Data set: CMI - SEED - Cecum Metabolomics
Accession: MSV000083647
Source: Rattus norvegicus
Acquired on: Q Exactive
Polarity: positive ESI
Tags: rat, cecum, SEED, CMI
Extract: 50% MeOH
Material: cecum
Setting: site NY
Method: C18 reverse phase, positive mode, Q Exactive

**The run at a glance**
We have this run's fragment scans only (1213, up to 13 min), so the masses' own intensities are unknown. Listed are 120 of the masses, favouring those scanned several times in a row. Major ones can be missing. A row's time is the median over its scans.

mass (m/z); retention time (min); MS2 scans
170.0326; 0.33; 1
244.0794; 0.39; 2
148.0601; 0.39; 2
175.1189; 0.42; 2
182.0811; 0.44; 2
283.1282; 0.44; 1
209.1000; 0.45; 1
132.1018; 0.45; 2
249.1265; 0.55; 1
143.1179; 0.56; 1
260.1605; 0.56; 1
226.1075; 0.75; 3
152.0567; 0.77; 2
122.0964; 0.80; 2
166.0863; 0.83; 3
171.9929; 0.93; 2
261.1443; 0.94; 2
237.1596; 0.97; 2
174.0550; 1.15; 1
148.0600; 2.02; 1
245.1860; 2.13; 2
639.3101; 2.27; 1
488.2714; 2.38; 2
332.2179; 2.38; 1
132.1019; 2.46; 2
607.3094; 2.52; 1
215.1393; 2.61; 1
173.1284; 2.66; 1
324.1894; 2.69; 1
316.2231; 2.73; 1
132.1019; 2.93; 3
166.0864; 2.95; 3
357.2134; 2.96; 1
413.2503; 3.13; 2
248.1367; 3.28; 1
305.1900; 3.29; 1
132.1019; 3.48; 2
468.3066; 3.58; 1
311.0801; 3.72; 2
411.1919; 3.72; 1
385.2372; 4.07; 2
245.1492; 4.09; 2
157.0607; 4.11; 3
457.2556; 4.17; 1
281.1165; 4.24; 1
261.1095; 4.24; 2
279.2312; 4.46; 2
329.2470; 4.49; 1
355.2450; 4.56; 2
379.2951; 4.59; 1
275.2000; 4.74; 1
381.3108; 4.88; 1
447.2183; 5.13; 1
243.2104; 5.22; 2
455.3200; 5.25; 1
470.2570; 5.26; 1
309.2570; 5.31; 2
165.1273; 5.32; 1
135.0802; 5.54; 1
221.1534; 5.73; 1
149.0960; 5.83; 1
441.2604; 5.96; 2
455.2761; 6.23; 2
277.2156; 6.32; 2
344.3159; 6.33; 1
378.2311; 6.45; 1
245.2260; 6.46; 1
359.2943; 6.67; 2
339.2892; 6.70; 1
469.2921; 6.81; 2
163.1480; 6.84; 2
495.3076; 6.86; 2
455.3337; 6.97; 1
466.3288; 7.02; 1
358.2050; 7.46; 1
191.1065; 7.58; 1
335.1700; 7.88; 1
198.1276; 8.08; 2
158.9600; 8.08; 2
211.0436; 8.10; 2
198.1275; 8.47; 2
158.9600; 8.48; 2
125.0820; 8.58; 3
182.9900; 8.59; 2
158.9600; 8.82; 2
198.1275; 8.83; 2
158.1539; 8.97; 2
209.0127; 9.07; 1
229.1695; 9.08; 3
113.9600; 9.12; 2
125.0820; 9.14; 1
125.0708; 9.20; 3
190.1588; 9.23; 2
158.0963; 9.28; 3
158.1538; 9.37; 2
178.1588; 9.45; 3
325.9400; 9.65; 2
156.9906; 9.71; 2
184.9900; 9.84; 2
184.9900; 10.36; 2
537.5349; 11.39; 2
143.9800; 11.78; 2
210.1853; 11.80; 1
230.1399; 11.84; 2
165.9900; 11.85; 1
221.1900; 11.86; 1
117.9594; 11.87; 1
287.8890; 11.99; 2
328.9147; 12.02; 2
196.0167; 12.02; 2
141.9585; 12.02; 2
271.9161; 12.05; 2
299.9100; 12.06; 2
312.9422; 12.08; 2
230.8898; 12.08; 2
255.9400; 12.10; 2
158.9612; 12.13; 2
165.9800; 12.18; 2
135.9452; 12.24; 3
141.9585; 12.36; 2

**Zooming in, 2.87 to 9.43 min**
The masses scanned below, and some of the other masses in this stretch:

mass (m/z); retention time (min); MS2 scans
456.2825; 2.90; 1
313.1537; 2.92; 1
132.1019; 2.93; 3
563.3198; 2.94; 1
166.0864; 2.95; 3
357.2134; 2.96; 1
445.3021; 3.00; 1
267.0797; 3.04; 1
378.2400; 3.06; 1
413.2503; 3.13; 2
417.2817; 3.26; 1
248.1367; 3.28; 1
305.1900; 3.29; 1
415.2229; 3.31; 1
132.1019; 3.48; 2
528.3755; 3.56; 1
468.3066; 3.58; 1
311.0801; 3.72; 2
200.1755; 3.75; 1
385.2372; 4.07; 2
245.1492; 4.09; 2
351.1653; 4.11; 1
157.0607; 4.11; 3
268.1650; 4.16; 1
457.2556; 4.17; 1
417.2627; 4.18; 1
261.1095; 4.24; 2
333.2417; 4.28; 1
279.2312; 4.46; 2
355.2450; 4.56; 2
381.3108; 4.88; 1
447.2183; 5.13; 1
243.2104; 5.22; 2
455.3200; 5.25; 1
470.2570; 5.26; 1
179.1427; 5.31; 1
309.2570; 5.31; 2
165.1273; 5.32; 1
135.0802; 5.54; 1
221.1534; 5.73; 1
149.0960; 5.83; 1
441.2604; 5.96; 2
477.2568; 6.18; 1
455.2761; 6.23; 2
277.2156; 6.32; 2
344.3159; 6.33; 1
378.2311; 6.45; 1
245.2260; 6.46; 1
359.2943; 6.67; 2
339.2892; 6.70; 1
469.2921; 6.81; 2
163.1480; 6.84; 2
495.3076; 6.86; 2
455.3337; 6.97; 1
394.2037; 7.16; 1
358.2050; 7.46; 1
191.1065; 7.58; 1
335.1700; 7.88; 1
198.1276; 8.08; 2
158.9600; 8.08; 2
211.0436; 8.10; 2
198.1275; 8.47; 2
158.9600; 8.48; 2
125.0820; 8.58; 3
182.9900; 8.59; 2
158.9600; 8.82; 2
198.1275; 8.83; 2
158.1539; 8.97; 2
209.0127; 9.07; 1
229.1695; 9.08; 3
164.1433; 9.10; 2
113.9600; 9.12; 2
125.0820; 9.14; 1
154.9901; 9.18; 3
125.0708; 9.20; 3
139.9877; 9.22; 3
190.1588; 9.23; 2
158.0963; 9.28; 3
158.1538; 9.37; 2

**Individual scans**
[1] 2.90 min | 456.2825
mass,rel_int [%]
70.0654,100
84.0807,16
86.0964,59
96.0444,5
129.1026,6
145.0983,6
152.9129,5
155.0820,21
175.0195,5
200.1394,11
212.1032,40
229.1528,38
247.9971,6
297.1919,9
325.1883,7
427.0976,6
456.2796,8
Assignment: Peaks explained: 212.1032 C9H14N3O3+, 155.0820 C7H11N2O2+, 86.0964 C5H12N+, 70.0654 C4H8N+. Likely formula C21H37N5O6 ([M+H]+, ion C21H38N5O6+). Estimated probability 0.97. Class: Polypeptides.

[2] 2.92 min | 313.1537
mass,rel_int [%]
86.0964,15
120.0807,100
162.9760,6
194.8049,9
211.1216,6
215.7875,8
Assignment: Likely formula C18H20N2O3 ([M+H]+, ion C18H21N2O3+). Estimated probability 0.96.
Structure candidates for C18H20N2O3 [M+H]+, most likely first:
  0.46 Phe-Phe, NC(Cc1ccccc1)C(=O)NC(Cc1ccccc1)C(=O)O
  0.54 none of these

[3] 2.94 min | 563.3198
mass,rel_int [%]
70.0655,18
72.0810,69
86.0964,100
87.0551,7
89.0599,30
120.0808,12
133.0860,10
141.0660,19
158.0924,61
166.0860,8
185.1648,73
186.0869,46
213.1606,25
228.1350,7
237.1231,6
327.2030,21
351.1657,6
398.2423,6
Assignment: Peaks explained: 185.1648 C10H21N2O+, 158.0924 C6H12N3O2+, 86.0964 C5H12N+, 72.0810 C4H10N+. Likely formula C27H42N6O7 ([M+H]+, ion C27H43N6O7+). Estimated probability 0.92.

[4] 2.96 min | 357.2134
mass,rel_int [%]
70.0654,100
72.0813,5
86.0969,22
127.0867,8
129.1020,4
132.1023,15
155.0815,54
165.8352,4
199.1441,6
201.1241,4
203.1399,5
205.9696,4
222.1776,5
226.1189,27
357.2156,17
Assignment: Peaks explained: 155.0815 C7H11N2O2+, 70.0654 C4H8N+. Likely formula C16H28N4O5 ([M+H]+, ion C16H29N4O5+). Estimated probability 0.99. Class: Polypeptides.
Structure candidates for C16H28N4O5 [M+H]+, most likely first:
  0.12 CC(C)CC(NC(=O)C(C)NC(=O)CNC(=O)C1CCCN1)C(=O)O (in silico)
  0.06 CCC(C)C(NC(=O)C(C)NC(=O)CNC(=O)C1CCCN1)C(=O)O (in silico)
  0.82 none of these

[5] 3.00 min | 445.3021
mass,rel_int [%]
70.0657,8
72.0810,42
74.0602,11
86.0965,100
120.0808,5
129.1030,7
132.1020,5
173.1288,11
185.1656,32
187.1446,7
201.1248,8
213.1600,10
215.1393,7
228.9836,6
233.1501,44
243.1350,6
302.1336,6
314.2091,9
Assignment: Likely formula C21H40N4O6 ([M+H]+, ion C21H41N4O6+). Estimated probability 0.97.

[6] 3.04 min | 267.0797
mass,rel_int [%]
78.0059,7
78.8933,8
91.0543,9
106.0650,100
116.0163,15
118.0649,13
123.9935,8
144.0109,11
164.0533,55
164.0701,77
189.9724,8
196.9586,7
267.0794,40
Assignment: Fragments: 164.0701 C9H10NO2+, 106.0650 C7H8N+. Likely formula C12H14N2O3S ([M+H]+, ion C12H15N2O3S+). Estimated probability 0.90. Class: Carboxylic acids and derivatives.
Structure candidates for C12H14N2O3S [M+H]+, most likely first:
  0.20 O=C(O)CNC(=O)C1CSC(c2ccccc2)N1 (in silico)
  0.04 (2-aminoacetyl) 2-phenyl-1,3-thiazolidine-4-carboxylate, NCC(=O)OC(=O)C1CSC(c2ccccc2)N1
  0.76 none of these

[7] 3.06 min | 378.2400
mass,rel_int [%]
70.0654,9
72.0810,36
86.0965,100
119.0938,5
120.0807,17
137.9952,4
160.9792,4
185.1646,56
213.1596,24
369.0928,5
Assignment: Fragments: 185.1646 C10H21N2O+, 86.0965 C5H12N+, 72.0810 C4H10N+. Likely formula C20H31N3O4 ([M+H]+, ion C20H32N3O4+). Estimated probability 0.99. Class: Polypeptides.
Structure candidates for C20H31N3O4 [M+H]+, most likely first:
  0.44 Ile-Val-Phe, CCC(C)C(N)C(=O)NC(C(=O)NC(Cc1ccccc1)C(=O)O)C(C)C
  0.04 Leu-Val-Phe, CC(C)CC(N)C(=O)NC(C(=O)NC(Cc1ccccc1)C(=O)O)C(C)C
  0.03 Val-Ile-Phe, CCC(C)C(NC(=O)C(N)C(C)C)C(=O)NC(Cc1ccccc1)C(=O)O
  0.49 none of these

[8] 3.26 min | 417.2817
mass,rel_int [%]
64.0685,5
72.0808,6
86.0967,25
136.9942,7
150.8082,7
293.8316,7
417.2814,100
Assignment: Small ions: 86.0967 C5H12N+, 72.0808 C4H10N+. Often a marker: 86.0967 (leucine or isoleucine immonium); isomers are possible. No formula scored well. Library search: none.

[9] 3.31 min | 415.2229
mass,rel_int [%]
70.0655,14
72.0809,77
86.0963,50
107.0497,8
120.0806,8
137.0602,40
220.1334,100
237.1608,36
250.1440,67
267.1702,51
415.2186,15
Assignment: Peaks explained: 267.1702 C14H23N2O3+, 250.1440 C14H20NO3+, 220.1334 C13H18NO2+, 137.0602 C8H9O2+, 86.0963 C5H12N+, 72.0809 C4H10N+. Likely formula C23H30N2O5 ([M+H]+, ion C23H31N2O5+). Estimated probability 0.98. Class: Phenols.
Structure candidates for C23H30N2O5 [M+H]+, most likely first:
  0.21 COc1cc(CCC(=O)NCCCCNC(=O)CCc2ccc(O)cc2)ccc1O (in silico)
  0.79 none of these

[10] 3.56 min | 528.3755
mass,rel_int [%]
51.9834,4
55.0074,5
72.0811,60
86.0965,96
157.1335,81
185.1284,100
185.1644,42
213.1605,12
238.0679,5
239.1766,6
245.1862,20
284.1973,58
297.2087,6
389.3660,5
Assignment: Peaks explained: 185.1284 C9H17N2O2+, 86.0965 C5H12N+. Likely formula C26H49N5O6 ([M+H]+, ion C26H50N5O6+). Estimated probability 0.99. Class: Carboxylic acids and derivatives.

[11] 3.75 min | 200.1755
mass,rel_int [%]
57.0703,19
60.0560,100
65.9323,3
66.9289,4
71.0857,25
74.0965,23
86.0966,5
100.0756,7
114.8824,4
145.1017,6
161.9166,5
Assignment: Fragments: 100.0756 C5H10NO+, 74.0965 C4H12N+, 71.0857 C5H11+, 57.0703 C4H9+. Likely formula C10H21N3O ([M+H]+, ion C10H22N3O+). Estimated probability 0.99.
Structure candidates for C10H21N3O [M+H]+, most likely first:
  0.10 N-(diaminomethylidene)nonanamide, CCCCCCCCC(=O)N=C(N)N (in silico)
  0.90 none of these

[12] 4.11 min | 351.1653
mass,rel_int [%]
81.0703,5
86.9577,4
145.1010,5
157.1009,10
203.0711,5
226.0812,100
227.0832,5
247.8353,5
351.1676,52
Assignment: Small ions: 145.1010 C11H13+. No formula scored well. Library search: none.

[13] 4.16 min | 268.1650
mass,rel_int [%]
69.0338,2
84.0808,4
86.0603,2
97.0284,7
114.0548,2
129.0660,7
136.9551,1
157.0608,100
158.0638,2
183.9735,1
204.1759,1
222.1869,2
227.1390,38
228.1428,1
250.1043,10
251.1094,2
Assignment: Ion formula C13H22N3O3+; adduct and structure open. This ion alone may not settle the call. Estimated probability 0.96.

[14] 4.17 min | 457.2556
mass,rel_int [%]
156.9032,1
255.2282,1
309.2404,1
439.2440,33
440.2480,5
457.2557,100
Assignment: Ion formula C25H38NaO6+; adduct and structure open. Estimated probability 0.94.

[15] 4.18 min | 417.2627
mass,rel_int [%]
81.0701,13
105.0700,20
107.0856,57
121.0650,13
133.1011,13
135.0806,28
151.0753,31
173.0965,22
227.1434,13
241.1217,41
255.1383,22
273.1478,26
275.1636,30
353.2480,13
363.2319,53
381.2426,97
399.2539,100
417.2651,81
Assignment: Assigned ions: 399.2539 C25H35O4+, 381.2426 C25H33O3+, 363.2319 C25H31O2+, 107.0856 C8H11+. Ion formula C25H37O5+; adduct and structure open. Estimated probability 1.00.

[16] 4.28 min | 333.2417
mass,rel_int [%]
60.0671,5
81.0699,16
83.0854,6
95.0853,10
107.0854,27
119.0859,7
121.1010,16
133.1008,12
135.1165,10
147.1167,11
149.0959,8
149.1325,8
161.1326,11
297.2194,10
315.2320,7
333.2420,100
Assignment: Peaks explained: 121.1010 C9H13+, 107.0854 C8H11+, 81.0699 C6H9+. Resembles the [M+H-H2O]+ spectrum of FA 18:3;O (m/z 277.2162); the precursor differs by +C3H4O. Ion formula C21H33O3+. The scaffold is a hypothesis.

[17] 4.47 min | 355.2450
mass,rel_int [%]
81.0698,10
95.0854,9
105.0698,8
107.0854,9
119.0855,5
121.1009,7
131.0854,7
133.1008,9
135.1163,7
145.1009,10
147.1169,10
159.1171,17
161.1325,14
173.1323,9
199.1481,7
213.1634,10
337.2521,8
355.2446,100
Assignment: Fragment formulas: 161.1325 C12H17+, 159.1171 C12H15+, 147.1169 C11H15+. Level 4: C18H36O5 | [M+Na]+.

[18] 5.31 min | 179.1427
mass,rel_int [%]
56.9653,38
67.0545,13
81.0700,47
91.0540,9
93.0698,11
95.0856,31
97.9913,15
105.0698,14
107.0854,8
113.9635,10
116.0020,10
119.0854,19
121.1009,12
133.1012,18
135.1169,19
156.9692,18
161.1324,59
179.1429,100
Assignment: Assigned product ions: 161.1324 C12H17+, 95.0856 C7H11+, 81.0700 C6H9+. Ion formula C12H19O+; adduct and structure open. Estimated probability 1.00.

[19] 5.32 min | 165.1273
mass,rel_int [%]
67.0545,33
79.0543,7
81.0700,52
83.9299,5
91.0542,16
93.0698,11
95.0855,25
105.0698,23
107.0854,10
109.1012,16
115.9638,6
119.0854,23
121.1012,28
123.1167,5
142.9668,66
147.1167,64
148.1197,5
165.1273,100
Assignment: Mass differences fit H2O to 147.1167, C2H6O to 119.0854. Fragments: 147.1167 C11H15+, 81.0700 C6H9+, 67.0545 C5H7+. Likely formula C11H16O ([M+H]+, ion C11H17O+). Estimated probability 0.79. Class: Organooxygen compounds.
Structure candidates for C11H16O [M+H]+, most likely first:
  0.10 bicyclo[5.3.1]undec-7-en-2-one, O=C1CCCCC2=CCCC1C2
  0.90 none of these

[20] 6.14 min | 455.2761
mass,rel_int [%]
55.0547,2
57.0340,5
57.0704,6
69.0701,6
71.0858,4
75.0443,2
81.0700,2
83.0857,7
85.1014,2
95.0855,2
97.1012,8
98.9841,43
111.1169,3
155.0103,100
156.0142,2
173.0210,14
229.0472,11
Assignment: Peaks explained: 229.0472 C6H14O7P+, 173.0210 C3H10O6P+, 155.0103 C3H8O5P+, 98.9841 H4O4P+, 97.1012 C7H13+, 83.0857 C6H11+. Tentatively the lipid LPG O-15:1 (C21H43O8P, [M+H]+). Estimated probability 0.51.

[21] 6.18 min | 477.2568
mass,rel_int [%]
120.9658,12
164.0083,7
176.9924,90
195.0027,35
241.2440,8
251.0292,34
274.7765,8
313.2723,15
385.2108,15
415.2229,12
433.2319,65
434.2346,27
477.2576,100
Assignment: Appears at about the same time as scan 20, and the two masses fit one molecule, C21H43O8P, as [M+H]+ there and [M+Na]+ here. That would make the ion C21H43NaO8P+.

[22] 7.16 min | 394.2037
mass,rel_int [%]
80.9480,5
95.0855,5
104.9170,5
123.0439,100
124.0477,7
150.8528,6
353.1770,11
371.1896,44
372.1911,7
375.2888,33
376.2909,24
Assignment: Small ions: 123.0439 C7H7O2+, 95.0855 C7H11+. No formula scored well. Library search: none.

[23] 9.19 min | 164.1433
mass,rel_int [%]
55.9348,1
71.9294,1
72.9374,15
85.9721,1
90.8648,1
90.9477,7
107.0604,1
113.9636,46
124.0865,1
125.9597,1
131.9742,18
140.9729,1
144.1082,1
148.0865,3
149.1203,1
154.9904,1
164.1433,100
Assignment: Reads as inorganic or metal-containing ion. Estimated probability 0.80.

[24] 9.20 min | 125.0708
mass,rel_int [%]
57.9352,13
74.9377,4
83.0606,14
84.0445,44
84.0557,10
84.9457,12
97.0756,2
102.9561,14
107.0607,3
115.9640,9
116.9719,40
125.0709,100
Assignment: Mass differences fit C2H2O to 83.0606. Fragment formulas: 84.0445 C4H6NO+, 83.0606 C4H7N2+. Ion formula C6H9N2O+; adduct and structure open.

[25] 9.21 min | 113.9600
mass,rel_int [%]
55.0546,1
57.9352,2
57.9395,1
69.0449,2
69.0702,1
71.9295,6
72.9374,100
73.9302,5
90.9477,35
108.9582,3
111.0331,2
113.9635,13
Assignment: Reads as inorganic or metal-containing ion. Estimated probability 0.80.

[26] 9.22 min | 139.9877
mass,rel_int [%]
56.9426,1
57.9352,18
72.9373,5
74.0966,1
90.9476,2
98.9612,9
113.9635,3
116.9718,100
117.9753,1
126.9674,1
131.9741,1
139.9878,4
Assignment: Reads as inorganic or metal-containing ion. Estimated probability 0.80.

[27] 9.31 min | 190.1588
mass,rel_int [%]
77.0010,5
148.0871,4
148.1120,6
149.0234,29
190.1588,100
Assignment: Mass differences fit C3H6 to 148.1120. Ion formula C13H20N+; adduct and structure open. A better scan would help confirm this.

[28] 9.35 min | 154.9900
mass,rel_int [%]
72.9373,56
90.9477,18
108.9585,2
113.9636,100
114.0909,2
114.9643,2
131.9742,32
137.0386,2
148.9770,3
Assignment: Reads as inorganic or metal-containing ion. Estimated probability 0.80.

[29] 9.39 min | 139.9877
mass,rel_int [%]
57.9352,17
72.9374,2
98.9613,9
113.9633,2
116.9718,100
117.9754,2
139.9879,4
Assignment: Reads as inorganic or metal-containing ion. Estimated probability 0.80.

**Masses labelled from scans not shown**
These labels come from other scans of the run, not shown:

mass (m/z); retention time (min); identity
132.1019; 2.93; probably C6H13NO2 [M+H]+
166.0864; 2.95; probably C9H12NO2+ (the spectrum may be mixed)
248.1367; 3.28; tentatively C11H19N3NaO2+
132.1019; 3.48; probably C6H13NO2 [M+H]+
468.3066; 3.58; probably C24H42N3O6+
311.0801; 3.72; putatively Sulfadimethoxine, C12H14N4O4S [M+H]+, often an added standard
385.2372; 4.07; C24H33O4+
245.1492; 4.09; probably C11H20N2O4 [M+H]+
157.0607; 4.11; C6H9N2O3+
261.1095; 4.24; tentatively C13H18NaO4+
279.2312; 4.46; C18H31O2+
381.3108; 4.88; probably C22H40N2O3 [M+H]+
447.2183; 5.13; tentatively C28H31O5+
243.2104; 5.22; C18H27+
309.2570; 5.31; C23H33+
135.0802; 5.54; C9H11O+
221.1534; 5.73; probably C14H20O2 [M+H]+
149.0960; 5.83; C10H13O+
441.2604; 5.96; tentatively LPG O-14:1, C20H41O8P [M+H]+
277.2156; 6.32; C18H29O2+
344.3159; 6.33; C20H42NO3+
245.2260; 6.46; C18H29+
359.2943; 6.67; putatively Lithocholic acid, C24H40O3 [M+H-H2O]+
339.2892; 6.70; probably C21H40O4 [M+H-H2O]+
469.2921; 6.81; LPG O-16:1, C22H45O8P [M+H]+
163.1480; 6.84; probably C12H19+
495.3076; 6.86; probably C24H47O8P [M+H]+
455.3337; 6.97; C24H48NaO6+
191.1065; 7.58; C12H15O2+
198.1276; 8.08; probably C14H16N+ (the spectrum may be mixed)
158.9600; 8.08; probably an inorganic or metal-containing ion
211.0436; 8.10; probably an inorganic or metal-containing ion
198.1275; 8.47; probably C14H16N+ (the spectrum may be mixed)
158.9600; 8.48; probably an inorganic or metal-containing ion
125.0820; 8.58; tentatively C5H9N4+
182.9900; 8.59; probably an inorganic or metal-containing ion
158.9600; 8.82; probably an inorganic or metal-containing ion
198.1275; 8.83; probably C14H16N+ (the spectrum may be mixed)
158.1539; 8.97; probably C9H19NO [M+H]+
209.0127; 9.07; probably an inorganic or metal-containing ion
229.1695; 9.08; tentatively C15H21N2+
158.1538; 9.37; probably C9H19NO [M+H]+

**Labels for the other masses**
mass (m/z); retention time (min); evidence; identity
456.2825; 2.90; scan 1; probably C21H37N5O6 [M+H]+
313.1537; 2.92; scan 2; probably C18H20N2O3 [M+H]+
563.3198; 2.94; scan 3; probably C27H42N6O7 [M+H]+
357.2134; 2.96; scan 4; probably C16H28N4O5 [M+H]+
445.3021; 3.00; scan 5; probably C21H40N4O6 [M+H]+
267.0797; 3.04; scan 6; probably C12H14N2O3S [M+H]+
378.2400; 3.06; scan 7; probably C20H31N3O4 [M+H]+
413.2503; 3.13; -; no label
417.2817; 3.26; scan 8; no label
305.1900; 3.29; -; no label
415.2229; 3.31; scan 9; probably C23H30N2O5 [M+H]+
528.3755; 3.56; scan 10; probably C26H49N5O6 [M+H]+
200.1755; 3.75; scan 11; probably C10H21N3O [M+H]+
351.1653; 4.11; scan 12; no label
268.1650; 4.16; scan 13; probably C13H22N3O3+
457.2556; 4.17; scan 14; C25H38NaO6+
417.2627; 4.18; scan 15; C25H37O5+
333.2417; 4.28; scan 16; C21H33O3+
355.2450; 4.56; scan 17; probably C18H36O5 [M+Na]+
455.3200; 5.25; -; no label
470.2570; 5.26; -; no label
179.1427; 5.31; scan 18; C12H19O+
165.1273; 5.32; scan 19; probably C11H16O [M+H]+
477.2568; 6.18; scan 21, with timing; probably [M+Na]+ of the molecule that gives 455.2761 (tentatively LPG O-15:1)
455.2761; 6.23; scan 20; tentatively LPG O-15:1, C21H43O8P [M+H]+
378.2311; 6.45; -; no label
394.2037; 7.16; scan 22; no label
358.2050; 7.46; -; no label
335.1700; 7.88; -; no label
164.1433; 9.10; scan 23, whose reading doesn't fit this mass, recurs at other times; no label (perhaps background, or a peak's tail)
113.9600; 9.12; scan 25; probably an inorganic or metal-containing ion
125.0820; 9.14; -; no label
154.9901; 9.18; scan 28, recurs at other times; probably an inorganic or metal-containing ion (perhaps background, or a peak's tail)
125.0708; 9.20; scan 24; probably C6H9N2O+
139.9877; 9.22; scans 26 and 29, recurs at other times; probably an inorganic or metal-containing ion (perhaps background, or a peak's tail)
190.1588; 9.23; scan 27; probably C13H20N+
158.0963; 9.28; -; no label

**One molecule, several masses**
- At 6.23 min, 2 masses probably come from one molecule, tentatively LPG O-15:1 (C21H43O8P): 455.2761 [M+H]+ and 477.2568 [M+Na]+.